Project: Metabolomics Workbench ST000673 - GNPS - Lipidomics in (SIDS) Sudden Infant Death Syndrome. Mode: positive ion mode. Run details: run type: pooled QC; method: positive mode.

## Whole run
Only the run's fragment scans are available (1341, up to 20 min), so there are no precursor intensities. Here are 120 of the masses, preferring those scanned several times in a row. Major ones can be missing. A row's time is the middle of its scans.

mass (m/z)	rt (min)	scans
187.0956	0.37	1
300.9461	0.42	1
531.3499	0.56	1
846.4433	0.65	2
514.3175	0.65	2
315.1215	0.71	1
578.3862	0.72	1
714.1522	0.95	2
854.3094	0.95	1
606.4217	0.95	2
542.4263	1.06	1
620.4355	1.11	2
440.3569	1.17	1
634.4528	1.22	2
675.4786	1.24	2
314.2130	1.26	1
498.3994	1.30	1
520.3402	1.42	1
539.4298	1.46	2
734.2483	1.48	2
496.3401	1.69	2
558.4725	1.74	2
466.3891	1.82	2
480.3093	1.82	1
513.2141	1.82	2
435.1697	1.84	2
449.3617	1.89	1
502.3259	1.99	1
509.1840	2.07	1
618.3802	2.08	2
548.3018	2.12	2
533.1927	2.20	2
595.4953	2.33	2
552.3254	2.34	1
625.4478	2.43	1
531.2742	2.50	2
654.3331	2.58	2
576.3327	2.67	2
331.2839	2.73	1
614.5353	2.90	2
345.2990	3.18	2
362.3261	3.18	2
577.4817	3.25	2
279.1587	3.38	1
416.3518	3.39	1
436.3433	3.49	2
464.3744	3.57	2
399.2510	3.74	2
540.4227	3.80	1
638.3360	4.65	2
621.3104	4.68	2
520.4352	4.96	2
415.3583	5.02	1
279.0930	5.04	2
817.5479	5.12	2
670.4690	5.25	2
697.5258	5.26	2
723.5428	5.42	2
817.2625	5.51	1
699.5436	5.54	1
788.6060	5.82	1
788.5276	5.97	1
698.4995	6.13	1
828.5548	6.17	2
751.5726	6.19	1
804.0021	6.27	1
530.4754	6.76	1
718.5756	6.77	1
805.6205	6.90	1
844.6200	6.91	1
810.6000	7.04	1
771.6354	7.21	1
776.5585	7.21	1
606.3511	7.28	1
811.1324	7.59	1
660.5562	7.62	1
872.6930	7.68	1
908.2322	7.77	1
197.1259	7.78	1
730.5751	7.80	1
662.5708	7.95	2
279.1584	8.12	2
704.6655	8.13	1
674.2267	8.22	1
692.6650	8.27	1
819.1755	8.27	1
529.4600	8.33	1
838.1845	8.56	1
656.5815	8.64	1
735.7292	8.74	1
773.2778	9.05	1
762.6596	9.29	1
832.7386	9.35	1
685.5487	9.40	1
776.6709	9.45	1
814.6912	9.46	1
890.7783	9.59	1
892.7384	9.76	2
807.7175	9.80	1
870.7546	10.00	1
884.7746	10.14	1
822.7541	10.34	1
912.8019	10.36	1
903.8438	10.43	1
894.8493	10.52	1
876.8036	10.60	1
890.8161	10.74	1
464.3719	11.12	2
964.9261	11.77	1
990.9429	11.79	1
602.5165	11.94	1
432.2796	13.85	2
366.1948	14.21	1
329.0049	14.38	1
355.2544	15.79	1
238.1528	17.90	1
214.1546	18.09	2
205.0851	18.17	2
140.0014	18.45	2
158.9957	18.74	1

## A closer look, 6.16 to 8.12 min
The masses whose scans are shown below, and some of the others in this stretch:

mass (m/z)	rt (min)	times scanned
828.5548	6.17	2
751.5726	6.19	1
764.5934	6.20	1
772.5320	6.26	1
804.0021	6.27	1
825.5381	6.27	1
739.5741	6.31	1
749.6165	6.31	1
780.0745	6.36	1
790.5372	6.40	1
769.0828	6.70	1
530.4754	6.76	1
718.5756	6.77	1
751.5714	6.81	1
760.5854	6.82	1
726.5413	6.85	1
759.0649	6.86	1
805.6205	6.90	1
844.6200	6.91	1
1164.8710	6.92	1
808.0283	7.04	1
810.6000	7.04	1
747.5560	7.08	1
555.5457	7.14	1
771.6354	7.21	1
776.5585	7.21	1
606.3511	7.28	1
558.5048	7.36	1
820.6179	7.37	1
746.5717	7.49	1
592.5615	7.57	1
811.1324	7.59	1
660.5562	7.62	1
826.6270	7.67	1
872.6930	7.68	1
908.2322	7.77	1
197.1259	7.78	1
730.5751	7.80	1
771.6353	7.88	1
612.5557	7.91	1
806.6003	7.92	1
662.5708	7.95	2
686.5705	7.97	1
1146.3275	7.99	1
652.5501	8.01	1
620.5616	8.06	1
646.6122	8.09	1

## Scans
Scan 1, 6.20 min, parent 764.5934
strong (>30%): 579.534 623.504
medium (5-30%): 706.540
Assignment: Tentative composition C45H83NO6P+. Another ion of the same compound would help confirm this.

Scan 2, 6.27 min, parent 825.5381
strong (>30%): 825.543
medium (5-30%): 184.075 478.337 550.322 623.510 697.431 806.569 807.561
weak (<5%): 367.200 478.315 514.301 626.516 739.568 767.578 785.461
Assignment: Tentative composition C44H78N2O10P+.

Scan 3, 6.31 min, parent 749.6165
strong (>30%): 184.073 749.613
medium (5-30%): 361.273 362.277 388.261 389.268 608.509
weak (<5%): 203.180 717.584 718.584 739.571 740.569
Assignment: A weak lead: SM 36:0;O3, C41H85N2O7P, [M+H]+. (p = 0.58).
Fragment ions:
184.073 C5H15NO4P+
203.180 C15H23+
361.273 C23H37O3+
388.261 C20H39NO4P+
389.268 C24H37O4+
749.613 C41H86N2O7P+ precursor

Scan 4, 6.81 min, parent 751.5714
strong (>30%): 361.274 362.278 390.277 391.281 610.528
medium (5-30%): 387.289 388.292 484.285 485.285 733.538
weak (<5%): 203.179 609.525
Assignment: Tentative composition C40H81NO9P+. The selected precursor is its M+1 isotope peak.

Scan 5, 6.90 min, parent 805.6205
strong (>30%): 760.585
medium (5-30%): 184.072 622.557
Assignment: Probably SM 42:6;O2, C47H85N2O6P, as [M+H]+. (p = 0.73).
Fragment ions:
184.072 C5H15NO4P+
760.585 C45H81N2O5P+•

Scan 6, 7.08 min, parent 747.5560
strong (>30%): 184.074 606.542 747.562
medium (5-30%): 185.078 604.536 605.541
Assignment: Tentative formulas, best first: C40H81N2O6P2+, score 0.16.

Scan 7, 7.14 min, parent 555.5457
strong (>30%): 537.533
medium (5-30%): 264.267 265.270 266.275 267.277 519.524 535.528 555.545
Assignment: Tentative composition C34H71N2O3+. Another ion of the same compound would help confirm this. (p = 0.57).
Fragment ions:
264.267 C18H34N+
519.524 C34H67N2O+ (2 H2O lost)
537.533 C34H69N2O2+ (H2O lost)
555.545 C34H71N2O3+ precursor

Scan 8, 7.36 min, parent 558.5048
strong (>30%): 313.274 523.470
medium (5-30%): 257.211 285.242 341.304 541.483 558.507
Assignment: Tentative composition C33H68NO5+.
Fragment ions:
257.211 C15H29O3+
285.242 C17H33O3+
313.274 C19H37O3+
341.304 C21H41O3+
523.470 C33H63O4+ (H2O + NH3 lost)
541.483 C33H65O5+ (NH3 lost)
558.507 C33H68NO5+ precursor

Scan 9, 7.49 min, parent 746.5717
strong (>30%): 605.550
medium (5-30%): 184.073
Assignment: Composition C41H81NO8P+; not identified further. (p = 1.00). Class: Glycerophospholipids.
Fragment ions:
184.073 C5H15NO4P+
605.550 C39H73O4+

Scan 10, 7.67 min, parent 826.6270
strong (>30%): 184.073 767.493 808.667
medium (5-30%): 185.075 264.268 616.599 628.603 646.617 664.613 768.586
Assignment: Precursor ion composition C47H89NO8P+; no structure assigned.
Fragment ions:
184.073 C5H15NO4P+
264.268 C18H34N+
628.603 C42H78NO2+
646.617 C42H80NO3+
768.586 C44H83NO7P+ (C3H6O lost)

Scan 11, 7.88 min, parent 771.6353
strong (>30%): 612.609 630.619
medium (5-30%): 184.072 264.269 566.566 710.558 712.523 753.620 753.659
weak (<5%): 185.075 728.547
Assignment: Composition C44H88N2O6P+; not identified further. (p = 0.99). Class: Organic phosphoric acids and derivatives.
Fragment ions:
264.269 C18H34N+
612.609 C42H78NO+
630.619 C42H80NO2+

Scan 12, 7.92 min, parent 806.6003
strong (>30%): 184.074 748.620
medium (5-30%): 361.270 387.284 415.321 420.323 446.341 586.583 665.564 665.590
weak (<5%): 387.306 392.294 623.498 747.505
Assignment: Tentative composition C47H85NO7P+. (p = 0.54).
Fragment ions:
184.074 C5H15NO4P+
387.306 C29H39+
415.321 C27H43O3+
420.323 C22H47NO4P+
446.341 C24H49NO4P+
623.498 C34H72O7P+
665.564 C41H78O4P+
665.590 C45H77O3+

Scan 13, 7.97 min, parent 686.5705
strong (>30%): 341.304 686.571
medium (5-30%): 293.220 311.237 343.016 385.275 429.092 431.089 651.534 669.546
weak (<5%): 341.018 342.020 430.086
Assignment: [M+NH4]+ of DG 18:0_22:6, C43H72O5 (rule-based lipid annotation).
Fragment ions:
311.237 C22H31O+
341.304 C21H41O3+
385.275 C25H37O3+
651.534 C43H71O4+ (H2O + NH3 lost)
669.546 C43H73O5+ (NH3 lost)
686.571 C43H76NO5+ precursor

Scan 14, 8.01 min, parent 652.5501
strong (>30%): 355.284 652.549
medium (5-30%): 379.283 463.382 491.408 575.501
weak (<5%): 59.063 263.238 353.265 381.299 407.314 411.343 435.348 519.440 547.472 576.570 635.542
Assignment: [M+NH4]+ of TG 36:2, C39H70O6 (rule-based lipid annotation). Only the total of carbons and double bonds is known.
Fragment ions:
263.238 C18H31O+
355.284 C21H39O4+
379.283 C23H39O4+
381.299 C23H41O4+
407.314 C25H43O4+
435.348 C27H47O4+
463.382 C29H51O4+
491.408 C31H55O4+
519.440 C33H59O4+
547.472 C35H63O4+
575.501 C37H67O4+ (C2H7NO2 lost)
652.549 C39H74NO6+ precursor

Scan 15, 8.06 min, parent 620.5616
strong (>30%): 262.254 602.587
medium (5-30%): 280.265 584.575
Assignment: Composition C39H74NO4+; not identified further. Much of the strong signal is not assigned to this ion.

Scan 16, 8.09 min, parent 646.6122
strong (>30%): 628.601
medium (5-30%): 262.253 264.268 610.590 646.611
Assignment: Composition C42H80NO3+; not identified further. (p = 0.99). Class: Sphingolipids.
Fragment ions:
262.253 C18H32N+
264.268 C18H34N+
610.590 C42H76NO+ (2 H2O lost)
628.601 C42H78NO2+ (H2O lost)
646.611 C42H80NO3+ precursor

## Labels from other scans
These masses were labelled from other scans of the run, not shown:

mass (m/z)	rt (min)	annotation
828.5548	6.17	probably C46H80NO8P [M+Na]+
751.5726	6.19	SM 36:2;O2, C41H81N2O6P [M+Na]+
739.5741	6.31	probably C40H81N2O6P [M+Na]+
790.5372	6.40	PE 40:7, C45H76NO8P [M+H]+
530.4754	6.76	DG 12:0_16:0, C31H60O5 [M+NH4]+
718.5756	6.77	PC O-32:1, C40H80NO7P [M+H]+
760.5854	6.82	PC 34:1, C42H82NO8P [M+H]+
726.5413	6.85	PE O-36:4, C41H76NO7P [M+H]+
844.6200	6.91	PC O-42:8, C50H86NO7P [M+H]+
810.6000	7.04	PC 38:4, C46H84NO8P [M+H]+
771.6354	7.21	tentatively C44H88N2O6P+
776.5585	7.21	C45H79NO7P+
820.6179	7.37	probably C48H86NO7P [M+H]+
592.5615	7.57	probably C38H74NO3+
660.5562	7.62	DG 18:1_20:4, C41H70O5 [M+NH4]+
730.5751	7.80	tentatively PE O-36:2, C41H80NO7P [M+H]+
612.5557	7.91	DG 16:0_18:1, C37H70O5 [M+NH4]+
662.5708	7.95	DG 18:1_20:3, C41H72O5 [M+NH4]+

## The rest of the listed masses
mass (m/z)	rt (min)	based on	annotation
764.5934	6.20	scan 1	tentatively C45H83NO6P+
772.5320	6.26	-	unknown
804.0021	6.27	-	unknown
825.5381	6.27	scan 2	tentatively C44H78N2O10P+
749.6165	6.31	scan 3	tentatively SM 36:0;O3, C41H85N2O7P [M+H]+
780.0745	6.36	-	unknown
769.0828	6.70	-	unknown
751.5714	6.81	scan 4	perhaps an isotope peak of C40H81NO9P+
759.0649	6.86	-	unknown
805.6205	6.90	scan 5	likely SM 42:6;O2, C47H85N2O6P [M+H]+
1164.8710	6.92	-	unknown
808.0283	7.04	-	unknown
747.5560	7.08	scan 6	unknown
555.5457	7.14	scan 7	tentatively C34H71N2O3+
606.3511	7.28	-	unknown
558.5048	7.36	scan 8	tentatively C33H68NO5+
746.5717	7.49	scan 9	C41H81NO8P+
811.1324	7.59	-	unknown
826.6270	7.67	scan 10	C47H89NO8P+
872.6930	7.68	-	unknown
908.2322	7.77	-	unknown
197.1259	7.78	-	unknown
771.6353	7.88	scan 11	C44H88N2O6P+
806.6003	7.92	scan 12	tentatively C47H85NO7P+
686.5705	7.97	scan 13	DG 18:0_22:6, C43H72O5 [M+NH4]+
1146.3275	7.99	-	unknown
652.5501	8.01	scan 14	TG 36:2, C39H70O6 [M+NH4]+
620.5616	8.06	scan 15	probably C39H74NO4+ (the spectrum may be mixed)
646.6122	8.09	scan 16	C42H80NO3+